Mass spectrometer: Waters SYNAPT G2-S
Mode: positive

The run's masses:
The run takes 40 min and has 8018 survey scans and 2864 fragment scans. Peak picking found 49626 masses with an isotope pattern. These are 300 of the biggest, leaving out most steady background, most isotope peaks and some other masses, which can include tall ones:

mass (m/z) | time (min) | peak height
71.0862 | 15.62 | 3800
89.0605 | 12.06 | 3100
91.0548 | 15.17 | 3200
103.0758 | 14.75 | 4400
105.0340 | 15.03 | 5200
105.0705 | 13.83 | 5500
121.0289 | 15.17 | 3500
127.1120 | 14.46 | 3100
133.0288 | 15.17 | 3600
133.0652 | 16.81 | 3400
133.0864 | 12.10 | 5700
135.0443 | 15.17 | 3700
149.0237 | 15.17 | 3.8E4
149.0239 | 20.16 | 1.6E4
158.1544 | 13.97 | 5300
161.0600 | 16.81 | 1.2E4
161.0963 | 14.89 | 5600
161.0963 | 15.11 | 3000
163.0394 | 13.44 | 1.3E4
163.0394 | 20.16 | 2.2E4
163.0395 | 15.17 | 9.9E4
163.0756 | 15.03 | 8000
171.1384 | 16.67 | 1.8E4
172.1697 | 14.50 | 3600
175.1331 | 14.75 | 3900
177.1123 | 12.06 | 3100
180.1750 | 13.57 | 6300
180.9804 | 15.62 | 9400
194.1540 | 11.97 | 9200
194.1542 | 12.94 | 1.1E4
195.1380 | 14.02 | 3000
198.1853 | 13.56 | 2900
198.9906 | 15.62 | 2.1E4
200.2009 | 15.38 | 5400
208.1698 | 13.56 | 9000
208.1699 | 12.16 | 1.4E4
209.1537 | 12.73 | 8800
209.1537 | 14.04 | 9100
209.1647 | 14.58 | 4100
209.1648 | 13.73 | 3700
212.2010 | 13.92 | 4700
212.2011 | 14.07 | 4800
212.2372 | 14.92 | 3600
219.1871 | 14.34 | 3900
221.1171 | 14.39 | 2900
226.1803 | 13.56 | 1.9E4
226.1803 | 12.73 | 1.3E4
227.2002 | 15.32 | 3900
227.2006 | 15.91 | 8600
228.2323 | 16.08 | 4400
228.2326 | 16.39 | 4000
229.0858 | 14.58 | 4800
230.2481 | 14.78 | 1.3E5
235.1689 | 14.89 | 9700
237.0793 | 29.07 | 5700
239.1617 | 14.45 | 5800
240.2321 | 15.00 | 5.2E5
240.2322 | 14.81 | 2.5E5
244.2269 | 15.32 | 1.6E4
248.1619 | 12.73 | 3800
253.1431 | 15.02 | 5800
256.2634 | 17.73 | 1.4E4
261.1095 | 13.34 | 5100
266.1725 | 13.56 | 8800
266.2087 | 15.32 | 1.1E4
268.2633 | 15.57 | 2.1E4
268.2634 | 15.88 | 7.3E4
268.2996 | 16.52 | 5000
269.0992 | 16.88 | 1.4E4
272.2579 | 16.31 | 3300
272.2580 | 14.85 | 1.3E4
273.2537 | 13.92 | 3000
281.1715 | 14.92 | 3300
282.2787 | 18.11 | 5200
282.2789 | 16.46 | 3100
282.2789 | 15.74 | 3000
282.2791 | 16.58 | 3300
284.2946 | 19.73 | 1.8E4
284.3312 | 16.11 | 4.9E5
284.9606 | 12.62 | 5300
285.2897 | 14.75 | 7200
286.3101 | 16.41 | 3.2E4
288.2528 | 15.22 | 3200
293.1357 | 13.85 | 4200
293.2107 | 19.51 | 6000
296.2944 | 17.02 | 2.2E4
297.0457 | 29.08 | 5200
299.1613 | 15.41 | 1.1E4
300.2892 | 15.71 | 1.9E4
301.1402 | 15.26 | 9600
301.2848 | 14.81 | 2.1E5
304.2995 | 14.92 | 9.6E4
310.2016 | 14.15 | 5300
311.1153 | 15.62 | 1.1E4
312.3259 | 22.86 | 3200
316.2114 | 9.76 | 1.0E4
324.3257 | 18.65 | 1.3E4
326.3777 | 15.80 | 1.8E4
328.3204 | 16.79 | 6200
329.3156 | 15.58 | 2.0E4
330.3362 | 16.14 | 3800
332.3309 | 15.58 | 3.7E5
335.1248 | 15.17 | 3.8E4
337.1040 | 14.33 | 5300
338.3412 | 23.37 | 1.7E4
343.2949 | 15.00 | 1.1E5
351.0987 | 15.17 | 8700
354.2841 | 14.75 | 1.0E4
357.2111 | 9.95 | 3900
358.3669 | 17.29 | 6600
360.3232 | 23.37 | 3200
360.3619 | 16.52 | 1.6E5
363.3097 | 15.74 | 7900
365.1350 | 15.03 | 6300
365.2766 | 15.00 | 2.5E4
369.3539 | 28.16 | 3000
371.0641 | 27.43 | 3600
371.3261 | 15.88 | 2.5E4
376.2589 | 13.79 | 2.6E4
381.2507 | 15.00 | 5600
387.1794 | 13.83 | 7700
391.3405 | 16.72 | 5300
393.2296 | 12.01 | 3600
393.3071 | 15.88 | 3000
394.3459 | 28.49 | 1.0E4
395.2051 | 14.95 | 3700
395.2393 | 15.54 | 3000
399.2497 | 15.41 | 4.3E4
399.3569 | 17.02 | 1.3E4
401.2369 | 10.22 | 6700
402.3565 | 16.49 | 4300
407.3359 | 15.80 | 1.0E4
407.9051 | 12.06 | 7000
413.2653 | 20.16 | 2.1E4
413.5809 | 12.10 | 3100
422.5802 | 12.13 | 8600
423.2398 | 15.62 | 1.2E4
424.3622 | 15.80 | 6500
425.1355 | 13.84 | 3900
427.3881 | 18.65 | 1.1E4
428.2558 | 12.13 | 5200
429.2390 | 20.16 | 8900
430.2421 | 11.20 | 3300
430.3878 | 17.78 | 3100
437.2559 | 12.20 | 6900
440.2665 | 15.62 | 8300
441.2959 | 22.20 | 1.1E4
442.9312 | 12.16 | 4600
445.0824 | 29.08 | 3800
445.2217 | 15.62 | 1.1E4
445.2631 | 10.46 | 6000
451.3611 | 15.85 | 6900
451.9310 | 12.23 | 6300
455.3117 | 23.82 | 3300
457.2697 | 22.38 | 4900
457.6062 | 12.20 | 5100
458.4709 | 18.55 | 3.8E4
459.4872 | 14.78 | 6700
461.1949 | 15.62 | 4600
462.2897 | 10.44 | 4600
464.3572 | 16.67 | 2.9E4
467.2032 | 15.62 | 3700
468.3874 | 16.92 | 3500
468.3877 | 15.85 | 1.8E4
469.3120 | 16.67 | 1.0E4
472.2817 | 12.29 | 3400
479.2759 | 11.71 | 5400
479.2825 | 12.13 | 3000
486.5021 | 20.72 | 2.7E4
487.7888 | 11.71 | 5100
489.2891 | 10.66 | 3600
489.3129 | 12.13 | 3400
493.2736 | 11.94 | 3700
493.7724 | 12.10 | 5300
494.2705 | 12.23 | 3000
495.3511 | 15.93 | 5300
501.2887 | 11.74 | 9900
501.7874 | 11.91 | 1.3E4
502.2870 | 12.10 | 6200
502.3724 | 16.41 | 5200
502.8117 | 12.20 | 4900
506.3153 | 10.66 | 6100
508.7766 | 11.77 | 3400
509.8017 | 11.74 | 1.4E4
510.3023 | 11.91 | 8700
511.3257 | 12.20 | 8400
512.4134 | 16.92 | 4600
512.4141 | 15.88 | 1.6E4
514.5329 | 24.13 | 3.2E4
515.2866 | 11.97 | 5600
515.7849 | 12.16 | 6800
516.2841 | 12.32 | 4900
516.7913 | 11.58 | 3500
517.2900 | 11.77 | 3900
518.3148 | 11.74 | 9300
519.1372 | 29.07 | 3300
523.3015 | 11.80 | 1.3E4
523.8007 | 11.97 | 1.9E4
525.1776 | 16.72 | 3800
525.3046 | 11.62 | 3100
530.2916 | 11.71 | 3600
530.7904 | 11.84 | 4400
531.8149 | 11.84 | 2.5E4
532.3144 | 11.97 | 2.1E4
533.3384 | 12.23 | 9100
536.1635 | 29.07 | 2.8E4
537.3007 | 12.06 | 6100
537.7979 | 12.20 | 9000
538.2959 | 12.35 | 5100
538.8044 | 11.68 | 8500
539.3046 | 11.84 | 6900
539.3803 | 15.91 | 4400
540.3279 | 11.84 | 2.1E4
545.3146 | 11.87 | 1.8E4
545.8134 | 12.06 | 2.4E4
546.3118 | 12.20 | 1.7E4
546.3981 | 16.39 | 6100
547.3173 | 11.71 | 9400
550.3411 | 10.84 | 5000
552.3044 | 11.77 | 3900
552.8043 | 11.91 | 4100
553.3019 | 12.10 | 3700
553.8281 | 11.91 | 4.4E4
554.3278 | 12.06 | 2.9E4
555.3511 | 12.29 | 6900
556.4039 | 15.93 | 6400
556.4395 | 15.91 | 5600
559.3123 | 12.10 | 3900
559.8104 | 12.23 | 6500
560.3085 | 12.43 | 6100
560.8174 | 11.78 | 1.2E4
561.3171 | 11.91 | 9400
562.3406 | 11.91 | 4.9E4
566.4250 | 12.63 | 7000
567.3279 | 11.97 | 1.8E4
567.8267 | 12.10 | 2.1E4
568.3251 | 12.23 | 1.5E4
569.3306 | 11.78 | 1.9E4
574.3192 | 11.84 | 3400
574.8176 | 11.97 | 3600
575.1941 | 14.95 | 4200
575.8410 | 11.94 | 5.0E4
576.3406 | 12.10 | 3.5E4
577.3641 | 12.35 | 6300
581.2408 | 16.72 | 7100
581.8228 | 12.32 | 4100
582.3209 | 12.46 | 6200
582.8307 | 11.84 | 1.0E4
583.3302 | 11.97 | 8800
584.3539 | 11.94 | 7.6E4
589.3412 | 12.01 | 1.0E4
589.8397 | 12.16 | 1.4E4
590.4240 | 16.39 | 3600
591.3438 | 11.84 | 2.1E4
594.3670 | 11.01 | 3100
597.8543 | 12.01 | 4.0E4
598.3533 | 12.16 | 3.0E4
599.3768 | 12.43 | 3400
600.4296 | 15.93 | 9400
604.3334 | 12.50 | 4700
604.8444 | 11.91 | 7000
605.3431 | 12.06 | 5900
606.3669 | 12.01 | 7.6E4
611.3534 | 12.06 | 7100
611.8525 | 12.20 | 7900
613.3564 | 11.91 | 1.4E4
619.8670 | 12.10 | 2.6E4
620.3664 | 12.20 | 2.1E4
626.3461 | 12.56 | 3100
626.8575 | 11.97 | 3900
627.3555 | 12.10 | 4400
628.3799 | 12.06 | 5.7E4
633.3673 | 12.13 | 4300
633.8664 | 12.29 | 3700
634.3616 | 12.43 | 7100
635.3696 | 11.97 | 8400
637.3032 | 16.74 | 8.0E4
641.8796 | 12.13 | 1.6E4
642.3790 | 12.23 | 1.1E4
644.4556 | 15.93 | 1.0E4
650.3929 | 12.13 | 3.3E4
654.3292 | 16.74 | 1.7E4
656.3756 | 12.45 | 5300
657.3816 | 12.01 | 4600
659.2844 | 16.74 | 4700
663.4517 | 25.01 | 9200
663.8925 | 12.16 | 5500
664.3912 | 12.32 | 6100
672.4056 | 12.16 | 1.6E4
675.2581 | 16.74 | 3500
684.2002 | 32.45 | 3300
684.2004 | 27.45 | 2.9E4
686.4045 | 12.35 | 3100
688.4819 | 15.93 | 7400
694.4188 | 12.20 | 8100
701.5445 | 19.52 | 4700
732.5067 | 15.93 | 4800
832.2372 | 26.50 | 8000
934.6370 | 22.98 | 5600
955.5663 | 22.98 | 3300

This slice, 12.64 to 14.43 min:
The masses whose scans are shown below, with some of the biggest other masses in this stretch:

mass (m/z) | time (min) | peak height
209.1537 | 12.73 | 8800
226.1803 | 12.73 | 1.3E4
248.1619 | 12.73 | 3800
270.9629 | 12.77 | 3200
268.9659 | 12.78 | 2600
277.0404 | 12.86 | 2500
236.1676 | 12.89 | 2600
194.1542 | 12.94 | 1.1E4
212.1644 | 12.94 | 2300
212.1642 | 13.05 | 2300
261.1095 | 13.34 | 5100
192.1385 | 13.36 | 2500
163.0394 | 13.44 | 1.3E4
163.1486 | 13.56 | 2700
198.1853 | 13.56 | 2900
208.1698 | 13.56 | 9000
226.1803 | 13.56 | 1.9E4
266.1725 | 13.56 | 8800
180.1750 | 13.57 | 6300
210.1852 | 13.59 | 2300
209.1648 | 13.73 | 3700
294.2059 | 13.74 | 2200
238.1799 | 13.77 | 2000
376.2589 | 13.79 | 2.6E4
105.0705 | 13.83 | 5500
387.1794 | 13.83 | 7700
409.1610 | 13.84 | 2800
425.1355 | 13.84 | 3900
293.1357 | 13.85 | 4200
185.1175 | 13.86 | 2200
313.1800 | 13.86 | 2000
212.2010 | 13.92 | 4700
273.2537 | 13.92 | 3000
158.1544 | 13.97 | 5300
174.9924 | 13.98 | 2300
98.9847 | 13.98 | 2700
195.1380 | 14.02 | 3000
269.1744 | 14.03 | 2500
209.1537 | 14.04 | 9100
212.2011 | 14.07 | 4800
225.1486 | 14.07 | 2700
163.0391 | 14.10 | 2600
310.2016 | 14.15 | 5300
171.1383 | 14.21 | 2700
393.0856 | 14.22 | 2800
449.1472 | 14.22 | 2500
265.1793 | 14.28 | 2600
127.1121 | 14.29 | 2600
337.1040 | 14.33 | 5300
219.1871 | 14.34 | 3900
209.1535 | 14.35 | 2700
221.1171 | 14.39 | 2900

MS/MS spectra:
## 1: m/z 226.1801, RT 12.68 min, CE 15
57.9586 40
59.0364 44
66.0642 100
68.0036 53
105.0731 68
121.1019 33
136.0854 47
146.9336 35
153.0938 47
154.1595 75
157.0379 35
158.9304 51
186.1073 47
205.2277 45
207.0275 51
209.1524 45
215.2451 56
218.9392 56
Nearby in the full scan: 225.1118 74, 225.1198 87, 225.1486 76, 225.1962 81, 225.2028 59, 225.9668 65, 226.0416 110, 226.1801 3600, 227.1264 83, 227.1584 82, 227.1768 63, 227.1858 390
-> Losses from the precursor: NH3 to 209.1524. By mass alone: 154.1595 C10H20N+, 121.1019 C9H13+.

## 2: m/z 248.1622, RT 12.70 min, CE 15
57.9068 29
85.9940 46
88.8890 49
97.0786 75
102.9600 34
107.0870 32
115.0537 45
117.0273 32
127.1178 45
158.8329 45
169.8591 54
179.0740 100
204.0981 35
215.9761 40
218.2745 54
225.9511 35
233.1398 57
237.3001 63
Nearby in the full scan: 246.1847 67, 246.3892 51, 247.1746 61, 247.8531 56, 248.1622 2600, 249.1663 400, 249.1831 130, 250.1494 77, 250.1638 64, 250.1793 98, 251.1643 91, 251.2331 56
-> By mass alone: 107.0870 C8H11+.

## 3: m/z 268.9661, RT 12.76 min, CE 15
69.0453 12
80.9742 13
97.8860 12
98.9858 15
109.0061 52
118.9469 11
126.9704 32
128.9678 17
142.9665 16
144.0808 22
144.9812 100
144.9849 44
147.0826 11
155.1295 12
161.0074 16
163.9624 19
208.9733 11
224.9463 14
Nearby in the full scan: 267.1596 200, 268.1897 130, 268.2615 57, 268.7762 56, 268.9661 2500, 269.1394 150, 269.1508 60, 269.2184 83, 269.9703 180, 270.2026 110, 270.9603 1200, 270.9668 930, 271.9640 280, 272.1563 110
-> Unknown.

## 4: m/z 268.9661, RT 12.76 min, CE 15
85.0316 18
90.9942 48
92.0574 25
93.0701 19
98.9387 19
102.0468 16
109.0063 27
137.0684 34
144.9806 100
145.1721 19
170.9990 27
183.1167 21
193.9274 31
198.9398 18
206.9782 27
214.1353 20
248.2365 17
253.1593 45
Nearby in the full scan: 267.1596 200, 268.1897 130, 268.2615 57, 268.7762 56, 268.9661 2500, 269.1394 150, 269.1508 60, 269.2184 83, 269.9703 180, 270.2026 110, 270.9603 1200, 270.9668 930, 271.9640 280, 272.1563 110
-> Best ion formula, uncertain: C6H13Cl3O3P+. Much of the strong signal is not assigned to this ion.

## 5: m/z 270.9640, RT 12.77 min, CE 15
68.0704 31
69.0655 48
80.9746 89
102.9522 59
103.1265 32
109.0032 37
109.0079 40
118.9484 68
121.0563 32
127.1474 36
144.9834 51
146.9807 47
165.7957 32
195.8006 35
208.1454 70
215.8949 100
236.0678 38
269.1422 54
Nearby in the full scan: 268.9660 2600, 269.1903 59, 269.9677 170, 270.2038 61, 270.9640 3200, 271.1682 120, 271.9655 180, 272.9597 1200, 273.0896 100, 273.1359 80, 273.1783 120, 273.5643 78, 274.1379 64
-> Unassigned.

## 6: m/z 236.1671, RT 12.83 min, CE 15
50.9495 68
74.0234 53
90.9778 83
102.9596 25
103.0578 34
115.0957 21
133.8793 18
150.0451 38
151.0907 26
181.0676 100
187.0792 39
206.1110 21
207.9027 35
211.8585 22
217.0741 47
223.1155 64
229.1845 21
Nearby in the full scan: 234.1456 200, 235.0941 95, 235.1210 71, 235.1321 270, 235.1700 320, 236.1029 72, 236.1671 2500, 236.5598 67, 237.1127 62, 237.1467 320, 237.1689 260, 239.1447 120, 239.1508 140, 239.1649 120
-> By mass alone: 115.0957 C4H11N4+.

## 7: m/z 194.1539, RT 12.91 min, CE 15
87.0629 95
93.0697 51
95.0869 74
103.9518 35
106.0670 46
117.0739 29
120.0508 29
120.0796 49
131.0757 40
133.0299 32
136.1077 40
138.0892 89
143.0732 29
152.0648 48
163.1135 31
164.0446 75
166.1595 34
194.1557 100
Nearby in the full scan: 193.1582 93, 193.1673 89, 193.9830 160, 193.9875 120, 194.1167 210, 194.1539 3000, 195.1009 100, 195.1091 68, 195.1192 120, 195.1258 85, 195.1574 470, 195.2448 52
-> Losses from the precursor: CO to 166.1595. By mass alone: 166.1595 C11H20N+, 95.0869 C7H11+.

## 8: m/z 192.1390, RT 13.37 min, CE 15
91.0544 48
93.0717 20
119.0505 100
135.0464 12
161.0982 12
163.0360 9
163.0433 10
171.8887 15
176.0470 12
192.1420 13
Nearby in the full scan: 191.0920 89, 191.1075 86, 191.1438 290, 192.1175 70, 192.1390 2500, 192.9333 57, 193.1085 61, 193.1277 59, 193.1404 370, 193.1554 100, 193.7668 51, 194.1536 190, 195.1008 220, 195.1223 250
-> Best ion formula, uncertain: C12H18NO+. Confidence 0.66. Likely class: Benzene and substituted derivatives.
Fragment ions:
m/z 119.0505 C8H7O+
m/z 91.0544 C7H7+

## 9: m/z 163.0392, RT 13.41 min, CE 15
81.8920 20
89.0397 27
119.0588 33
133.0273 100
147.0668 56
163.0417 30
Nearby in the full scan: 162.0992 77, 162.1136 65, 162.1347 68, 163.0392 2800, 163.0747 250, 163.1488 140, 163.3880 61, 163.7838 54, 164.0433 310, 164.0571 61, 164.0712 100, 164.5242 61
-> Best ion formula, uncertain: C9H7O3+. Confidence 0.57.
Fragment ions:
m/z 133.0273 C8H5O2+
m/z 89.0397 C7H5+
Chance of each structure for C9H6O3 [M+H]+:
O=CC1COc2c#cccc2O1 (0.26)
other (0.74)

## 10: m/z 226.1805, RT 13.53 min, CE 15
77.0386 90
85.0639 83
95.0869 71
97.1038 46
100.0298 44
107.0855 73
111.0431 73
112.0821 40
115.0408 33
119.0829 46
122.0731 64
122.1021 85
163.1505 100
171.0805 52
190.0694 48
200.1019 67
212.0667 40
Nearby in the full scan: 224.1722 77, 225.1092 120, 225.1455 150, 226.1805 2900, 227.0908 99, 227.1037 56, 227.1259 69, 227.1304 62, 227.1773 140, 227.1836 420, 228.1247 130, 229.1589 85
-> Best ion formula, uncertain: C13H24NO2+. The call may need more than this one scan.

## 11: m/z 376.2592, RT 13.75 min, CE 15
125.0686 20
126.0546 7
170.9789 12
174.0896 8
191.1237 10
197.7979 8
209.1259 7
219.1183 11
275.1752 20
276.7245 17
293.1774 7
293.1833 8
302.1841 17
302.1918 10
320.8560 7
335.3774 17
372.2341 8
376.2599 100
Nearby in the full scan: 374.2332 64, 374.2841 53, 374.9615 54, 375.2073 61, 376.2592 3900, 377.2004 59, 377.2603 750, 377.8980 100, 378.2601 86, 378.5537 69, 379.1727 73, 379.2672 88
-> Best ion formula, uncertain: C21H34N3O3+. The call may need more than this one scan.

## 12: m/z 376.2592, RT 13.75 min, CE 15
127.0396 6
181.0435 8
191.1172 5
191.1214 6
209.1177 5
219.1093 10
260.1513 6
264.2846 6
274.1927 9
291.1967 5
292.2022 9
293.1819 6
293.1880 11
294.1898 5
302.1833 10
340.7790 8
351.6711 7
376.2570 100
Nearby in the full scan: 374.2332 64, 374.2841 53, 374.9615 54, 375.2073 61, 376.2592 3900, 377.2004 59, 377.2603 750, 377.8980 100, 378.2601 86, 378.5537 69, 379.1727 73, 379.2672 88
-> Best ion formula, uncertain: C21H34N3O3+. The call may need more than this one scan.

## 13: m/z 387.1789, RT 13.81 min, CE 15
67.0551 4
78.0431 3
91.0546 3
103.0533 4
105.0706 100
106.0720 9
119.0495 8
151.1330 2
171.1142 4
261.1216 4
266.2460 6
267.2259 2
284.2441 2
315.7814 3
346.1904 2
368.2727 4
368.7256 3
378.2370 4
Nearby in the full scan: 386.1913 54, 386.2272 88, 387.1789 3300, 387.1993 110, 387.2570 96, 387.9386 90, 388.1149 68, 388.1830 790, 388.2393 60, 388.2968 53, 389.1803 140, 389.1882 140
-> Best ion formula, uncertain: C22H27O6+. The call may need more than this one scan. Confidence 0.81.
Fragment ions:
m/z 119.0495 C8H7O+
m/z 105.0706 C8H9+
Chance of each structure for C22H26O6 [M+H]+:
Cc1ccc(C2OC3COC(c4ccc(C)cc4)OC3C(C(O)CO)O2)cc1 (0.33)
Cc1ccccc1C1(C)OC2COC(c3ccccc3)OC2C(C(O)CO)O1 (0.03)
Cc1ccc(C2OCC(C3OC(c4ccc(C)cc4)OC3C(O)CO)O2)cc1 (0.03)
other (0.61)

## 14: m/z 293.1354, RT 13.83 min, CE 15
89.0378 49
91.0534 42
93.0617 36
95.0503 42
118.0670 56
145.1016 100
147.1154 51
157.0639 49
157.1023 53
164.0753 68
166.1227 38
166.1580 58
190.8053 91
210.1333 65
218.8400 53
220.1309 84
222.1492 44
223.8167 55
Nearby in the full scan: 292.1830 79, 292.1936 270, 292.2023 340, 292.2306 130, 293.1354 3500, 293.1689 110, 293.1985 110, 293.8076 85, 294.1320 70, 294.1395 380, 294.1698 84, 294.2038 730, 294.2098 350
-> By mass alone: 95.0503 C6H7O+.

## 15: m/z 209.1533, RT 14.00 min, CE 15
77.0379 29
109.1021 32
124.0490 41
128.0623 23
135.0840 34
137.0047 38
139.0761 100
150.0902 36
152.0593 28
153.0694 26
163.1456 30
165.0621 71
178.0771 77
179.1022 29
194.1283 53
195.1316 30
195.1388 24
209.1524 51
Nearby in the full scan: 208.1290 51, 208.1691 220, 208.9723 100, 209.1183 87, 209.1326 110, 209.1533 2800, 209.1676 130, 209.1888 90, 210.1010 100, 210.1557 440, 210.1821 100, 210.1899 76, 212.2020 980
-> By mass alone: 109.1021 C8H13+.

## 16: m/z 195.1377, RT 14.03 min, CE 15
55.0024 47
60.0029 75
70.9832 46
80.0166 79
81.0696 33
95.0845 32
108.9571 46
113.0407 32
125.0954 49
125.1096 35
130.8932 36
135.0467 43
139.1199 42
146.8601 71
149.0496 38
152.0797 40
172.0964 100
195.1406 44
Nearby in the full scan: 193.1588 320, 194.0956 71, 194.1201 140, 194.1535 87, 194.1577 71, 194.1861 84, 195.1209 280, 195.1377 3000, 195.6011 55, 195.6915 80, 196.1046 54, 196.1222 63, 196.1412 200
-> Best ion formula, uncertain: C12H19O2+. The call may need more than this one scan. Much of the strong signal is not assigned to this ion.

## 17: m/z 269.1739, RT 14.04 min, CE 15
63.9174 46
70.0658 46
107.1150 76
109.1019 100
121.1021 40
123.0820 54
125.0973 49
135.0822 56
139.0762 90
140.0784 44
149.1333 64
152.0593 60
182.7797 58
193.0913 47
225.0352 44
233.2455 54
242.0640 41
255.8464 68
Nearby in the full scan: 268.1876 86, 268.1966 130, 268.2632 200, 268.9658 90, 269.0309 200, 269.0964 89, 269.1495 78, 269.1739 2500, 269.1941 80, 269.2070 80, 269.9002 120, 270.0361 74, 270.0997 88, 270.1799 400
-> By mass alone: 149.1333 C11H17+, 125.0973 C8H13O+, 121.1021 C9H13+, 109.1019 C8H13+, 70.0658 C4H8N+.

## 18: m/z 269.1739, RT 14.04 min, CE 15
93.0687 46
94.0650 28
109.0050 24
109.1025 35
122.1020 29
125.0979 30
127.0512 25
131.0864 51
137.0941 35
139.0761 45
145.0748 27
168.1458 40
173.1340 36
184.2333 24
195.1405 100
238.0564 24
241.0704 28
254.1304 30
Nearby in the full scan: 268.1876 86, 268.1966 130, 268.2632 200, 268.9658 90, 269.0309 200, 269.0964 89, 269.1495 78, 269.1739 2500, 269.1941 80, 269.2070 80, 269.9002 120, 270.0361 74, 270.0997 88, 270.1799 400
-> Best ion formula, uncertain: C15H25O4+. Much of the strong signal is not assigned to this ion.

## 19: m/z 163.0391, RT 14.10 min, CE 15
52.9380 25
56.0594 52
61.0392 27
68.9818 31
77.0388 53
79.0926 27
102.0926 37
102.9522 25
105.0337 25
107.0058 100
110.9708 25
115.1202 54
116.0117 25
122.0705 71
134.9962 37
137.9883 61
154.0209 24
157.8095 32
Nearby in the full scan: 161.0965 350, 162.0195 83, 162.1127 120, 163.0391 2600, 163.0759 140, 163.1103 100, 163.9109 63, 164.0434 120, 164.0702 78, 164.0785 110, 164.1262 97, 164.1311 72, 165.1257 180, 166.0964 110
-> Losses from the precursor: C3H2O3 to 77.0388.

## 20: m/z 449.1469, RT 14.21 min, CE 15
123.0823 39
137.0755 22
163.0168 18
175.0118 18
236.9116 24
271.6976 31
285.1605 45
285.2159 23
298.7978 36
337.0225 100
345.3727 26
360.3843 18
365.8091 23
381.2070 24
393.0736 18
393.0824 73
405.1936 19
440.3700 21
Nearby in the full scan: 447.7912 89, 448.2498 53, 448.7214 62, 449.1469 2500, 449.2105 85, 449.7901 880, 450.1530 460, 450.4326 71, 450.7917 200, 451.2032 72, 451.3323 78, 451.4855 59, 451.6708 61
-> Losses from the precursor: C4H8 to 393.0824.

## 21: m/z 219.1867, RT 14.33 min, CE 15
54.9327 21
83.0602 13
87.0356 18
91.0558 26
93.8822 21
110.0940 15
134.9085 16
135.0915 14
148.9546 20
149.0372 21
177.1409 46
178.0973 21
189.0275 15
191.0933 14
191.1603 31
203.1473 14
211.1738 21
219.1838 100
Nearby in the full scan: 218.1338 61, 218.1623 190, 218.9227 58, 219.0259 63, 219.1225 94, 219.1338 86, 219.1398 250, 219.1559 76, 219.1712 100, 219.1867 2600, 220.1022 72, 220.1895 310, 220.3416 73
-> Losses from the precursor: C3H6 to 177.1409.

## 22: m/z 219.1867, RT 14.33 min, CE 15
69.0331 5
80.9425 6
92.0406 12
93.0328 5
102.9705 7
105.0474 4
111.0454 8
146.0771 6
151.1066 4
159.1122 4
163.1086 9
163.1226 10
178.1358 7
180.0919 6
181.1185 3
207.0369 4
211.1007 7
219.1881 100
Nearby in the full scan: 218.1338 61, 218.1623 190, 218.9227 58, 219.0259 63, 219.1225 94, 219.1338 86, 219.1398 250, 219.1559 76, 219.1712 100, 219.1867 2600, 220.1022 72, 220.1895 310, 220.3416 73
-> Best ion formula, uncertain: C12H28OP+.

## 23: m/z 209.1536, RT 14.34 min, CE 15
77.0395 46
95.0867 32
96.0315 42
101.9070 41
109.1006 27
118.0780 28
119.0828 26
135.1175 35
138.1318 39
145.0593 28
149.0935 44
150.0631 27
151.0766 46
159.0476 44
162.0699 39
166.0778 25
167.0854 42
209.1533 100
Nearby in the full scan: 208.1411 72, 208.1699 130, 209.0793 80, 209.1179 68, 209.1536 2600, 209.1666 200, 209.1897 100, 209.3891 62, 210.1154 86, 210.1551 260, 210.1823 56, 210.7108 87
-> Best ion formula, uncertain: C13H21O2+. The call may need more than this one scan. Much of the strong signal is not assigned to this ion.

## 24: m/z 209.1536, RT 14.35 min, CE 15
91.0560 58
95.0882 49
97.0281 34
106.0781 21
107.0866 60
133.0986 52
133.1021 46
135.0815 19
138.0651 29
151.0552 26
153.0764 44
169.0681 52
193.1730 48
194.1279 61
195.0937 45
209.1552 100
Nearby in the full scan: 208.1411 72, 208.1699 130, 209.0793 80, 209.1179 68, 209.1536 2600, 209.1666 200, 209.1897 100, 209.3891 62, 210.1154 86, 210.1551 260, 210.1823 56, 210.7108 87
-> Best ion formula, uncertain: C13H21O2+. The call may need more than this one scan.

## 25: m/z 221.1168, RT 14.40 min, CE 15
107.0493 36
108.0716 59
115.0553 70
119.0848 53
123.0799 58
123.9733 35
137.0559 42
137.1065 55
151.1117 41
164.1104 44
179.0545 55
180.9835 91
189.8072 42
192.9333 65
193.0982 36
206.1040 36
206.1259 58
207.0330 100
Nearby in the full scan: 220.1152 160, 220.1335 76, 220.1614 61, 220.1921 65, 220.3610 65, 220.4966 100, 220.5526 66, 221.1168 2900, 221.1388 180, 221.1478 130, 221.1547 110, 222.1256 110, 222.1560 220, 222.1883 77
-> Best ion formula, uncertain: C13H17O3+. Much of the strong signal is not assigned to this ion.

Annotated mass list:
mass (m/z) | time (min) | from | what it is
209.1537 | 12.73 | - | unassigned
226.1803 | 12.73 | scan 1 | unassigned
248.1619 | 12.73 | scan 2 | unassigned
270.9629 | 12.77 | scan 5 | unassigned
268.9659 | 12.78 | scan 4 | tentatively C6H13Cl3O3P+ (the spectrum may be mixed)
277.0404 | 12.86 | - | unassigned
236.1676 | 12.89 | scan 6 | unassigned
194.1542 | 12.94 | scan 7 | unassigned
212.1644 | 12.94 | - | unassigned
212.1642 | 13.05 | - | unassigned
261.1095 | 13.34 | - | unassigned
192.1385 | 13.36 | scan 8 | tentatively C12H18NO+
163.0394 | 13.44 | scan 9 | tentatively C9H7O3+
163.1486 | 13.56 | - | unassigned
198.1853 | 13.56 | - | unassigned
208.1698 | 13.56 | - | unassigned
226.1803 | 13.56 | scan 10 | tentatively C13H24NO2+
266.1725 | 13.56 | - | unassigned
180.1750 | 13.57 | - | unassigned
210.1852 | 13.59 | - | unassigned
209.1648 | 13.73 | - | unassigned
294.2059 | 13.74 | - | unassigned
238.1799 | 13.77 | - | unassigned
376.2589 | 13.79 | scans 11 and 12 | tentatively C21H34N3O3+
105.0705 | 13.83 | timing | probably an in-source fragment of the molecule that gives 387.1794 (tentatively C22H26O6)
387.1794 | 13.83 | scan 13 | tentatively C22H27O6+, which with 409.1610, 425.1355 and 105.0705 fits [M+H]+ of C22H26O6
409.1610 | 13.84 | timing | probably [M+Na]+ of the molecule that gives 387.1794 (tentatively C22H26O6)
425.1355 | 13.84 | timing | probably [M+K]+ of the molecule that gives 387.1794 (tentatively C22H26O6)
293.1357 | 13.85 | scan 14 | unassigned
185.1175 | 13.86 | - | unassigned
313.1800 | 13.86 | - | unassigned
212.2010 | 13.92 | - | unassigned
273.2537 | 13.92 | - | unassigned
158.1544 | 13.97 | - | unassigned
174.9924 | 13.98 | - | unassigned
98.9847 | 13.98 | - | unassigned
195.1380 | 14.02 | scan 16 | tentatively C12H19O2+ (the spectrum may be mixed)
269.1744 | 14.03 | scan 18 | tentatively C15H25O4+ (the spectrum may be mixed)
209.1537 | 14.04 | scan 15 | unassigned
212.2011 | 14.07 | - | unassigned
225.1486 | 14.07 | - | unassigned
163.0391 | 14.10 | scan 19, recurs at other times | unassigned (perhaps background, or a peak's tail)
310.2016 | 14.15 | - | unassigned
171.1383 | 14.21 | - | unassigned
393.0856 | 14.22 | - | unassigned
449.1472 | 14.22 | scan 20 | unassigned
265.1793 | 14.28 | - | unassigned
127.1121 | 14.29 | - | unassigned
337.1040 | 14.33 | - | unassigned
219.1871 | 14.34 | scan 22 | tentatively C12H28OP+
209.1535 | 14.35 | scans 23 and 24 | tentatively C13H21O2+ (the spectrum may be mixed)
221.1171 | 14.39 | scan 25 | tentatively C13H17O3+ (the spectrum may be mixed)

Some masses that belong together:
- At 13.83 min, 4 masses probably come from one molecule, C22H26O6: 387.1794 [M+H]+, 409.1610 [M+Na]+, 425.1355 [M+K]+ and 105.0705 fragment.